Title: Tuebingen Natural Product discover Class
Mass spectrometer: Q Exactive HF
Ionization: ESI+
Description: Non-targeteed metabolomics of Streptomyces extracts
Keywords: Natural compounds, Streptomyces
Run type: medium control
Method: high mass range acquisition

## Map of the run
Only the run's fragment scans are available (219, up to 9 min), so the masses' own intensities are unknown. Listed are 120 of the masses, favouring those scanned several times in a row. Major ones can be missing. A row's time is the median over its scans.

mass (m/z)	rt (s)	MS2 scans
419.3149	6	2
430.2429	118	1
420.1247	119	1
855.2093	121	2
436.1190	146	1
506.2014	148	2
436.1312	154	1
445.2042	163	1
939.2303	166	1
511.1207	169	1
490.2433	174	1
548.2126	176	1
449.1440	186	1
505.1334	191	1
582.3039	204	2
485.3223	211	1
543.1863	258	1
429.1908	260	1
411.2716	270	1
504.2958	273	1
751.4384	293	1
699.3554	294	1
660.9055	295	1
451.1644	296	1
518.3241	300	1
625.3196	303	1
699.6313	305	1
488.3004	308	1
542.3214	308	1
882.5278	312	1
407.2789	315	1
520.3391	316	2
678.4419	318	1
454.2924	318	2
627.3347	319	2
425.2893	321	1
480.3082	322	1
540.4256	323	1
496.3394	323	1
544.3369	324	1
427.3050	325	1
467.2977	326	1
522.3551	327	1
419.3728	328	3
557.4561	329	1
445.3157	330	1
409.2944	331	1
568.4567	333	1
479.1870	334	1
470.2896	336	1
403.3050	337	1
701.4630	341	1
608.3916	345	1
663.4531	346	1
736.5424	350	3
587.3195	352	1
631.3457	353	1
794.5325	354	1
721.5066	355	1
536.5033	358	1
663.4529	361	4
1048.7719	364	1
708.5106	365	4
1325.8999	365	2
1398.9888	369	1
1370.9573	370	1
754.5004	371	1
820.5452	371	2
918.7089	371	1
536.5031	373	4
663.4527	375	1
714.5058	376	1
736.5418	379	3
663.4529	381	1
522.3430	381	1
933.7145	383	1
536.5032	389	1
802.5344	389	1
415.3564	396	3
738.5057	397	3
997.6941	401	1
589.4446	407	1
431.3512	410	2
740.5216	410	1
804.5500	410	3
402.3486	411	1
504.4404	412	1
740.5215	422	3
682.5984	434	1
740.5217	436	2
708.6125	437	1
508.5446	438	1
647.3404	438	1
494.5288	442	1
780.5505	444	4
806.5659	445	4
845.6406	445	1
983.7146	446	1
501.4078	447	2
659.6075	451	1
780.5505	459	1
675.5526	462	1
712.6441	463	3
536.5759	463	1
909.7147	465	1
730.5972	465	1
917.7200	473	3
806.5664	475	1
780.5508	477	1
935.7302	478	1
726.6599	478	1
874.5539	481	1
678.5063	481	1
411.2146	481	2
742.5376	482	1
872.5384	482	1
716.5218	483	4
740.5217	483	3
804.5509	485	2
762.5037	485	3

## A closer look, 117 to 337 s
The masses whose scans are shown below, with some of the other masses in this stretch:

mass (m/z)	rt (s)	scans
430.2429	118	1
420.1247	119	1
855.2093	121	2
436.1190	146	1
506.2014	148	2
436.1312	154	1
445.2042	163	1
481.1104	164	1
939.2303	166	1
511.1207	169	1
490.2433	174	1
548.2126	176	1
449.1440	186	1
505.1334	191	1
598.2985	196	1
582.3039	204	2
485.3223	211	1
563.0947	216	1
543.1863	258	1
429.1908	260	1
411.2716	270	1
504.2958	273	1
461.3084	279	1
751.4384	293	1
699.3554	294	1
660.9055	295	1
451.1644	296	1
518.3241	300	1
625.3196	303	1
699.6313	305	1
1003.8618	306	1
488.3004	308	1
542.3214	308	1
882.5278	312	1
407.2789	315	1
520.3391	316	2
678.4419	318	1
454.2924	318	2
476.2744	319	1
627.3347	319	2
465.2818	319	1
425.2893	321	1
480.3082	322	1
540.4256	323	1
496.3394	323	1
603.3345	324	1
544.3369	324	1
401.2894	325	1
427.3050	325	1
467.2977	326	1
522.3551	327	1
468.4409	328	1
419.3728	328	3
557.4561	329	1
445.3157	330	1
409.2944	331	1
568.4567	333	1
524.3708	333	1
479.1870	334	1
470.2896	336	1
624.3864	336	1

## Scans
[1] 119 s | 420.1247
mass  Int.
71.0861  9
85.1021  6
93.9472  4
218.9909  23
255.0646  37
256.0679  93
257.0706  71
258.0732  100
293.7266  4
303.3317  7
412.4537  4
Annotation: Losses from the precursor: C6H10O5 to 258.0732. Low-mass fragments fit 71.0861 C5H11+. Formula: undetermined. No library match.

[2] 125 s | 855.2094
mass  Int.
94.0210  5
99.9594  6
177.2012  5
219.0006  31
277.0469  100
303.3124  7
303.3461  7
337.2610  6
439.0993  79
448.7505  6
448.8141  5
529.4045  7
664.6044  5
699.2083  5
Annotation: Ion formula probably C42H40NaO18+.

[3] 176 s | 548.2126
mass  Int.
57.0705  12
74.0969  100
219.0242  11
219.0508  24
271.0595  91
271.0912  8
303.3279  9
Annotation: Low-mass fragments fit 74.0969 C4H12N+, 57.0705 C4H9+. Formula: undetermined. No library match.

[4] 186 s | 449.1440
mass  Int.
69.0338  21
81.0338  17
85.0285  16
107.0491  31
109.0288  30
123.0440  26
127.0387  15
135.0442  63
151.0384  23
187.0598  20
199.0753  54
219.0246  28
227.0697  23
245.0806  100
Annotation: Ion C22H25O10+, likely [M+H]+ of C22H24O10; structure open. Likely class: Stilbenes.
Peaks:
- 245.0806 C14H13O4+
- 199.0753 C13H11O2+
- 187.0598 C8H11O5+
- 151.0384 C8H7O3+
- 135.0442 C8H7O2+
- 127.0387 C6H7O3+
- 123.0440 C7H7O2+
- 109.0288 C6H5O2+
- 107.0491 C7H7O+
- 85.0285 C4H5O2+
- 81.0338 C5H5O+
- 69.0338 C4H5O+
Ranked candidates for C22H24O10 [M+H]+:
- CC(=O)OCC1OC(Oc2c(O)cc(O)cc2C=Cc2ccc(O)cc2)C(O)C(O)C1O (14%)
- CC(=O)COC1OC(Oc2c(O)cc(O)cc2C=Cc2ccc(O)cc2)C(O)C(O)C1O (4%)
- CC(=O)OCC1OC(Oc2cc(O)cc(C3OC3c3ccc(O)cc3)c2)C(O)C(O)C1O (in silico) (3%)
- something else (79%)

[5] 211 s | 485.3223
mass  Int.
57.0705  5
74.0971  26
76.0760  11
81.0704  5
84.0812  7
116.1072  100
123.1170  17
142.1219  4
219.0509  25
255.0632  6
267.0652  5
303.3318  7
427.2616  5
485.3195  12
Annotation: Ion formula probably C25H45N2O7+.
Peaks:
- 485.3195 C25H45N2O7+ (precursor)
- 219.0509 C8H11O7+
- 123.1170 C9H15+
- 116.1072 C6H14NO+
- 84.0812 C5H10N+
- 81.0704 C6H9+
- 76.0760 C3H10NO+
- 74.0971 C4H12N+
- 57.0705 C4H9+

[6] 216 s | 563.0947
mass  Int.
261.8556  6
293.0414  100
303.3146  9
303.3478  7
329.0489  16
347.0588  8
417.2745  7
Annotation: Ion formula C30H20NaO10+; adduct and structure open.

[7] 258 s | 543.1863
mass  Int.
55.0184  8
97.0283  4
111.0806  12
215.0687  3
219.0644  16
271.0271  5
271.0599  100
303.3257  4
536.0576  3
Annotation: Low-mass fragments fit 111.0806 C7H11O+, 55.0184 C3H3O+. Formula: undetermined. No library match.

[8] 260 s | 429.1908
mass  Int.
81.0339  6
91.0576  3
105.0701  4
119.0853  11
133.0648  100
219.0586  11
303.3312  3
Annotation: Ion formula probably C24H29O7+.
Peaks:
- 133.0648 C9H9O+
- 119.0853 C9H11+
- 105.0701 C8H9+
- 81.0339 C5H5O+

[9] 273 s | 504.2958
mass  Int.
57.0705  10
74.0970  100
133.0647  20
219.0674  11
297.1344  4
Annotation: Low-mass fragments fit 133.0647 C9H9O+, 74.0970 C4H12N+, 57.0705 C4H9+. Formula: undetermined. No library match.

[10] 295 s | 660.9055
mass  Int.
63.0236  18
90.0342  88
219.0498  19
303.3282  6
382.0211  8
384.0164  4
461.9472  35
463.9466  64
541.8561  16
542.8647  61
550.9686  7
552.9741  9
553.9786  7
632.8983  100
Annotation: Likely inorganic or metal-containing ion.

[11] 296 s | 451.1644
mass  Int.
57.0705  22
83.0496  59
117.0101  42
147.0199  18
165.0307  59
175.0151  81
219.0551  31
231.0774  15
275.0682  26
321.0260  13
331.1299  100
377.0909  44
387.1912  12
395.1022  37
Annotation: Ion formula probably C19H33O8P2+.
Peaks:
- 395.1022 C15H25O8P2+ loss of C4H8
- 219.0551 C5H17O5P2+
- 175.0151 C6H8O4P+
- 165.0307 C5H10O4P+
- 147.0199 C5H8O3P+
- 83.0496 C5H7O+
- 57.0705 C4H9+

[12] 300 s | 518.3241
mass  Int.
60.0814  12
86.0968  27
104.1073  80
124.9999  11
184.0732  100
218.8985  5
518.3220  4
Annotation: [M+H]+ of LPC 18:3, C26H48NO7P (rule-based lipid annotation).
Peaks:
- 518.3220 C26H49NO7P+ (precursor)
- 184.0732 C5H15NO4P+
- 124.9999 C2H6O4P+
- 104.1073 C5H14NO+
- 86.0968 C5H12N+
- 60.0814 C3H10N+

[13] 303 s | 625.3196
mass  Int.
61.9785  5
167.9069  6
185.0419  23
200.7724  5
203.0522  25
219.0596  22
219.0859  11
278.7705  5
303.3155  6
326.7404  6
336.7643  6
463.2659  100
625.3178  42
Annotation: Ion formula C30H50NaO12+; adduct and structure open.

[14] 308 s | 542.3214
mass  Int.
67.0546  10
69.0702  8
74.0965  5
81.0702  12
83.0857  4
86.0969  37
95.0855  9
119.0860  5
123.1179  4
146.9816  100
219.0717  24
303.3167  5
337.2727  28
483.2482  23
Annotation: Likely the lipid LPC 18:2 (C26H50NO7P, [M+Na]+).
Peaks:
- 483.2482 C23H41NaO7P+ loss of C3H9N
- 337.2727 C19H38NaO3+
- 146.9816 C2H5NaO4P+
- 119.0860 C9H11+
- 95.0855 C7H11+
- 86.0969 C5H12N+
- 83.0857 C6H11+
- 81.0702 C6H9+
- 74.0965 C4H12N+
- 69.0702 C5H9+
- 67.0546 C5H7+

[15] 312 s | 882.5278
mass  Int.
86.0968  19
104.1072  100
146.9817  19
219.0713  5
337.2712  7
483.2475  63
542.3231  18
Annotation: Low-mass fragments fit 104.1072 C5H14NO+, 86.0968 C5H12N+. Formula: undetermined. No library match.

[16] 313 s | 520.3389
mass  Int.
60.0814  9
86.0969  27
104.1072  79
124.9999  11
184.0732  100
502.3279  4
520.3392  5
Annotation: LPC 18:2, C26H50NO7P, [M+H]+; lysophosphatidylcholine by its class-specific fragments.
Peaks:
- 520.3392 C26H51NO7P+ (precursor)
- 184.0732 C5H15NO4P+
- 124.9999 C2H6O4P+
- 104.1072 C5H14NO+
- 86.0969 C5H12N+
- 60.0814 C3H10N+

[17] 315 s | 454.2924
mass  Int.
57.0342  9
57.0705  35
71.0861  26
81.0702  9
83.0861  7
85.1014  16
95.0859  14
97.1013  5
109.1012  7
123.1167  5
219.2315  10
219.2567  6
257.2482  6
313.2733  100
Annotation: lysophosphatidylethanolamine; LPE 16:0; C21H44NO7P; [M+H]+.
Peaks:
- 257.2482 C16H33O2+
- 123.1167 C9H15+
- 109.1012 C8H13+
- 97.1013 C7H13+
- 95.0859 C7H11+
- 85.1014 C6H13+
- 83.0861 C6H11+
- 81.0702 C6H9+
- 71.0861 C5H11+
- 57.0705 C4H9+
- 57.0342 C3H5O+

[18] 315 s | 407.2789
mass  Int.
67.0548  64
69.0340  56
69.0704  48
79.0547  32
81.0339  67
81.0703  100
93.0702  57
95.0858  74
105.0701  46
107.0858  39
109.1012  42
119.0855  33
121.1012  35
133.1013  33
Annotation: Ion formula C24H39O5+; adduct and structure open.
Peaks:
- 133.1013 C10H13+
- 121.1012 C9H13+
- 119.0855 C9H11+
- 109.1012 C8H13+
- 107.0858 C8H11+
- 105.0701 C8H9+
- 95.0858 C7H11+
- 93.0702 C7H9+
- 81.0703 C6H9+
- 81.0339 C5H5O+
- 79.0547 C6H7+
- 69.0704 C5H9+
- 69.0340 C4H5O+
- 67.0548 C5H7+

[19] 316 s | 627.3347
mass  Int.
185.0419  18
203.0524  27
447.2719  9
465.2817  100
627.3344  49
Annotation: Ion C30H52NaO12+, likely [M+Na]+ of C30H52O12; structure open.

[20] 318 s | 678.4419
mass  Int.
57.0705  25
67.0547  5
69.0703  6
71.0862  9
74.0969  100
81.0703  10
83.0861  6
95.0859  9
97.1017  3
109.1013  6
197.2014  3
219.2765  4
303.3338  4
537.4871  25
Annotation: Low-mass fragments fit 109.1013 C8H13+, 95.0859 C7H11+, 83.0861 C6H11+, 81.0703 C6H9+, 74.0969 C4H12N+, 71.0862 C5H11+, 69.0703 C5H9+. Formula: undetermined. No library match.

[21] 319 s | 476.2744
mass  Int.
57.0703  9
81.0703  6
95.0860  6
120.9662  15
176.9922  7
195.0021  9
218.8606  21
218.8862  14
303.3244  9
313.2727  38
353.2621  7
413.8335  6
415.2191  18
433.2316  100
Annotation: Elutes with scan 17, and together they fit one molecule, C21H44NO7P, as [M+H]+ there and [M+Na]+ here. The ion is then C21H44NNaO7P+.

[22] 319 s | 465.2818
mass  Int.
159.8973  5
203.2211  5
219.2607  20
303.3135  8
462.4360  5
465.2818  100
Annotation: Ion formula probably C24H42NaO7+. May be an in-source fragment.

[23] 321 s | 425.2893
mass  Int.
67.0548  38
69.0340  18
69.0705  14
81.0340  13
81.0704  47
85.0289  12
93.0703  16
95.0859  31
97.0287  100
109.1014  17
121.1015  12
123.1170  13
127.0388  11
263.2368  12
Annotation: Ion formula C24H41O6+; adduct and structure open.
Peaks:
- 263.2368 C18H31O+
- 127.0388 C6H7O3+
- 123.1170 C9H15+
- 121.1015 C9H13+
- 109.1014 C8H13+
- 97.0287 C5H5O2+
- 95.0859 C7H11+
- 93.0703 C7H9+
- 85.0289 C4H5O2+
- 81.0704 C6H9+
- 81.0340 C5H5O+
- 69.0705 C5H9+
- 69.0340 C4H5O+
- 67.0548 C5H7+

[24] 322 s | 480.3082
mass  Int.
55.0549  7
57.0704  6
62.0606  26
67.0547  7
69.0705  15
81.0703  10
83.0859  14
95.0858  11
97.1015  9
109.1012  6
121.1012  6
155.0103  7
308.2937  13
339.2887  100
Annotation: lysophosphatidylethanolamine; LPE 18:1; C23H46NO7P; [M+H]+.
Peaks:
- 155.0103 C3H8O5P+
- 121.1012 C9H13+
- 109.1012 C8H13+
- 97.1015 C7H13+
- 95.0858 C7H11+
- 83.0859 C6H11+
- 81.0703 C6H9+
- 69.0705 C5H9+
- 67.0547 C5H7+
- 62.0606 C2H8NO+
- 57.0704 C4H9+
- 55.0549 C4H7+

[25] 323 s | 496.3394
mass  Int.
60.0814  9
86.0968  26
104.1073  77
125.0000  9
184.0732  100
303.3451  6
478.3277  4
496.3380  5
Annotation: LPC 16:0, C24H50NO7P, [M+H]+; lysophosphatidylcholine by its class-specific fragments.
Peaks:
- 496.3380 C24H51NO7P+ (precursor)
- 184.0732 C5H15NO4P+
- 125.0000 C2H6O4P+
- 104.1073 C5H14NO+
- 86.0968 C5H12N+
- 60.0814 C3H10N+

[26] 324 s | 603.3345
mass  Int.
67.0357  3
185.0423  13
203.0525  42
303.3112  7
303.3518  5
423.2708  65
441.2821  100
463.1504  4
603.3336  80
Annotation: Ion C28H52NaO12+, likely [M+Na]+ of C28H52O12; structure open.
Peaks:
- 603.3336 C28H52NaO12+ (precursor)
- 441.2821 C22H42NaO7+
- 203.0525 C6H12NaO6+
- 185.0423 C6H10NaO5+

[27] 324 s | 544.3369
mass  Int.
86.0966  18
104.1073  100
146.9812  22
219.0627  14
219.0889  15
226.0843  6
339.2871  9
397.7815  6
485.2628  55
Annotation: [M+Na]+ of LPC 18:1, C26H52NO7P; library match, given at the level the spectrum supports. Belongs to lysophosphatidylcholine.
Peaks:
- 339.2871 C19H40NaO3+
- 146.9812 C2H5NaO4P+
- 104.1073 C5H14NO+
- 86.0966 C5H12N+

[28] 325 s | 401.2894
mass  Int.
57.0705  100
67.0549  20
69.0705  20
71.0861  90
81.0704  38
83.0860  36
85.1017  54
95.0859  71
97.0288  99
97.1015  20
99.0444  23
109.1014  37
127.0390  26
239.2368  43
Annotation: Ion formula C22H41O6+; adduct and structure open.
Peaks:
- 239.2368 C16H31O+
- 127.0390 C6H7O3+
- 109.1014 C8H13+
- 99.0444 C5H7O2+
- 97.1015 C7H13+
- 97.0288 C5H5O2+
- 95.0859 C7H11+
- 85.1017 C6H13+
- 83.0860 C6H11+
- 81.0704 C6H9+
- 71.0861 C5H11+
- 69.0705 C5H9+
- 67.0549 C5H7+
- 57.0705 C4H9+

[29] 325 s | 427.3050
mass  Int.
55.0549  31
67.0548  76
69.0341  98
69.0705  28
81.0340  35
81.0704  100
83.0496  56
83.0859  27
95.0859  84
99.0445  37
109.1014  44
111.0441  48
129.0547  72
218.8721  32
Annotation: Ion formula C24H43O6+; adduct and structure open.
Peaks:
- 129.0547 C6H9O3+
- 111.0441 C6H7O2+
- 109.1014 C8H13+
- 99.0445 C5H7O2+
- 95.0859 C7H11+
- 83.0859 C6H11+
- 83.0496 C5H7O+
- 81.0704 C6H9+
- 81.0340 C5H5O+
- 69.0705 C5H9+
- 69.0341 C4H5O+
- 67.0548 C5H7+
- 55.0549 C4H7+
Ranked candidates for C24H42O6 [M+H]+:
- CCCCCC=CCC=CCCCCCCCC(=O)OCC(O)C1OCC(O)C1O (13%)
- CCCCCC=CCC=CCCCCCCCC(=O)OC(CO)C1OCC(O)C1O (4%)
- something else (83%)

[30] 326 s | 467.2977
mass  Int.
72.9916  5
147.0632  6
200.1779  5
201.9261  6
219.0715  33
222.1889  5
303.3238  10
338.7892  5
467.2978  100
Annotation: Ion formula C24H44NaO7+; adduct and structure open. This ion alone may not settle the call.

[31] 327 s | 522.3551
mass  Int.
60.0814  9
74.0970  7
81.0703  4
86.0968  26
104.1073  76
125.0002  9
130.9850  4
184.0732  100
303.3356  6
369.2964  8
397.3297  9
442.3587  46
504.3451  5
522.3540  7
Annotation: Comes out with scan 27, and the two masses fit one molecule, C26H52NO7P, as [M+Na]+ there and [M+H]+ here. Level 3: LPC 18:1 | C26H52NO7P | [M+H]+.
Peaks:
- 522.3540 C26H53NO7P+ (precursor)
- 504.3451 C26H51NO6P+ loss of H2O
- 184.0732 C5H15NO4P+
- 125.0002 C2H6O4P+
- 104.1073 C5H14NO+
- 86.0968 C5H12N+
- 81.0703 C6H9+
- 74.0970 C4H12N+
- 60.0814 C3H10N+

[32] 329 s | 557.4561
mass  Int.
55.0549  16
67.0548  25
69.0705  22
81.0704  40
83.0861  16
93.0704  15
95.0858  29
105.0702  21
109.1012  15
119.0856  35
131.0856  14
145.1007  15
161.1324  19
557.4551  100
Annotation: Ion formula C36H61O4+; adduct and structure open. Likely class: Fatty Acyls.
Peaks:
- 557.4551 C36H61O4+ (precursor)
- 161.1324 C12H17+
- 145.1007 C11H13+
- 131.0856 C10H11+
- 119.0856 C9H11+
- 109.1012 C8H13+
- 105.0702 C8H9+
- 95.0858 C7H11+
- 93.0704 C7H9+
- 83.0861 C6H11+
- 81.0704 C6H9+
- 69.0705 C5H9+
- 67.0548 C5H7+
- 55.0549 C4H7+

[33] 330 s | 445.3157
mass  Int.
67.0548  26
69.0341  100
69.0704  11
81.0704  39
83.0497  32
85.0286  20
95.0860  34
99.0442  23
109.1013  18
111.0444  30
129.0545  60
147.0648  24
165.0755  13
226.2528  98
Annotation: Tentatively the lipid FA 18:2 ester of mannitol (C24H44O7, [M+H]+).
Peaks:
- 165.0755 C6H13O5+
- 147.0648 C6H11O4+
- 129.0545 C6H9O3+
- 111.0444 C6H7O2+
- 109.1013 C8H13+
- 99.0442 C5H7O2+
- 95.0860 C7H11+
- 85.0286 C4H5O2+
- 83.0497 C5H7O+
- 81.0704 C6H9+
- 69.0704 C5H9+
- 69.0341 C4H5O+
- 67.0548 C5H7+

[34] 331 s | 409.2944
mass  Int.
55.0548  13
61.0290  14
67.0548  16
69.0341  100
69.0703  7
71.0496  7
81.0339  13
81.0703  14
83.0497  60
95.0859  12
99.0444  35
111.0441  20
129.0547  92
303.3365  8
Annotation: Appears at about the same time as scan 33, and the two masses fit one molecule, C24H44O7, as [M+H]+ there and [M+H-2H2O]+ here. The ion is then C24H41O5+.
Peaks:
- 129.0547 C6H9O3+
- 111.0441 C6H7O2+
- 99.0444 C5H7O2+
- 95.0859 C7H11+
- 83.0497 C5H7O+
- 81.0703 C6H9+
- 81.0339 C5H5O+
- 71.0496 C4H7O+
- 69.0703 C5H9+
- 69.0341 C4H5O+
- 67.0548 C5H7+
- 61.0290 C2H5O2+
- 55.0548 C4H7+

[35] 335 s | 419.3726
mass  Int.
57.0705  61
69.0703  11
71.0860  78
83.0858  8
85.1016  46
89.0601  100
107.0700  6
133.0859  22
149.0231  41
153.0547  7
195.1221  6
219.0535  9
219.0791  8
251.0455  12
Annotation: Ion C24H51O5+, likely [M+H]+ of C24H50O5; structure open. Likely class: Organooxygen compounds.
Peaks:
- 107.0700 C4H11O3+
- 85.1016 C6H13+
- 83.0858 C6H11+
- 71.0860 C5H11+
- 69.0703 C5H9+
- 57.0705 C4H9+
Ranked candidates for C24H50O5 [M+H]+:
- 2-[2-[2-(2-hexadecoxyethoxy)ethoxy]ethoxy]ethanol, CCCCCCCCCCCCCCCCOCCOCCOCCOCCO (49%)
- something else (51%)

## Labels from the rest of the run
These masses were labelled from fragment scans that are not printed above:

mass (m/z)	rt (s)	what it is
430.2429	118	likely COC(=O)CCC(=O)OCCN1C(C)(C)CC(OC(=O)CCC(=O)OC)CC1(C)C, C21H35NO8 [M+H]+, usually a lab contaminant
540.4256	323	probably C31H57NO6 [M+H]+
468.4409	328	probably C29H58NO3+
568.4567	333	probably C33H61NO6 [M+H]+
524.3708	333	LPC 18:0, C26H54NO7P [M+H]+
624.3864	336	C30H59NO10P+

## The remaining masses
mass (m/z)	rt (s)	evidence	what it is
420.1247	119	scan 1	unlabelled
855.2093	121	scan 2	tentatively C42H40NaO18+
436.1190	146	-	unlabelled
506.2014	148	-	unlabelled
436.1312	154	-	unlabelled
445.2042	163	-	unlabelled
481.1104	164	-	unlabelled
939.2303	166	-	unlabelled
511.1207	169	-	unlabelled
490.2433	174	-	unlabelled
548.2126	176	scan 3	unlabelled
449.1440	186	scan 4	probably C22H24O10 [M+H]+
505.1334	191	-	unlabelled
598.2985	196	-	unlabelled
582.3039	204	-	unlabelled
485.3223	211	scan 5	tentatively C25H45N2O7+
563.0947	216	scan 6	probably C30H20NaO10+
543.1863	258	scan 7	unlabelled
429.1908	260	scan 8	tentatively C24H29O7+
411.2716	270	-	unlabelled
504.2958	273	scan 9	unlabelled
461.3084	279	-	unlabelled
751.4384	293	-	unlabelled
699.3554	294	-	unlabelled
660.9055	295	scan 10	probably an inorganic or metal-containing ion
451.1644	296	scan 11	tentatively C19H33O8P2+
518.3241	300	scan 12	LPC 18:3, C26H48NO7P [M+H]+
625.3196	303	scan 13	probably C30H50NaO12+
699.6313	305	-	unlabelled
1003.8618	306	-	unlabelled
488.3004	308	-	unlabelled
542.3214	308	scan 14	likely LPC 18:2, C26H50NO7P [M+Na]+
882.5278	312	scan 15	unlabelled
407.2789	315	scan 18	C24H39O5+
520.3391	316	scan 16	LPC 18:2, C26H50NO7P [M+H]+
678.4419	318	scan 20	unlabelled
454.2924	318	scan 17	LPE 16:0, C21H44NO7P [M+H]+
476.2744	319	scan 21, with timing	probably [M+Na]+ of the molecule that gives 454.2924 (LPE 16:0)
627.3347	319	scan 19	probably C30H52O12 [M+Na]+
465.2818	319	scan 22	tentatively C24H42NaO7+
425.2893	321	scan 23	C24H41O6+
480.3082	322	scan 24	LPE 18:1, C23H46NO7P [M+H]+
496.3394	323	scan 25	LPC 16:0, C24H50NO7P [M+H]+
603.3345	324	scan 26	probably C28H52O12 [M+Na]+
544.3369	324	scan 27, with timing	probably [M+Na]+ of the molecule that gives 522.3551 (LPC 18:1)
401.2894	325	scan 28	C22H41O6+
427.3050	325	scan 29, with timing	probably [M+H-H2O]+ of the molecule that gives 445.3157 (tentatively FA 18:2 ester of mannitol)
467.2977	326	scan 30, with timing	probably [M+Na]+ of the molecule that gives 445.3157 (tentatively FA 18:2 ester of mannitol)
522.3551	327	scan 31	LPC 18:1, C26H52NO7P [M+H]+
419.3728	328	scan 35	probably C24H50O5 [M+H]+
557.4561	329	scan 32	C36H61O4+
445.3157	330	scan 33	tentatively FA 18:2 ester of mannitol, C24H44O7 [M+H]+
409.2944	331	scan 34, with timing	probably [M+H-2H2O]+ of the molecule that gives 445.3157 (tentatively FA 18:2 ester of mannitol)
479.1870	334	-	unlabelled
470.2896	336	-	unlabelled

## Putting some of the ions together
- At 318 s, 2 masses probably come from one molecule, LPE 16:0 (C21H44NO7P): 454.2924 [M+H]+ and 476.2744 [M+Na]+.
- At 327 s, 2 masses probably come from one molecule, LPC 18:1 (C26H52NO7P): 522.3551 [M+H]+ and 544.3369 [M+Na]+.
- At 330 s, 4 masses probably come from one molecule, tentatively FA 18:2 ester of mannitol (C24H44O7): 445.3157 [M+H]+, 467.2977 [M+Na]+, 427.3050 [M+H-H2O]+ and 409.2944 [M+H-2H2O]+.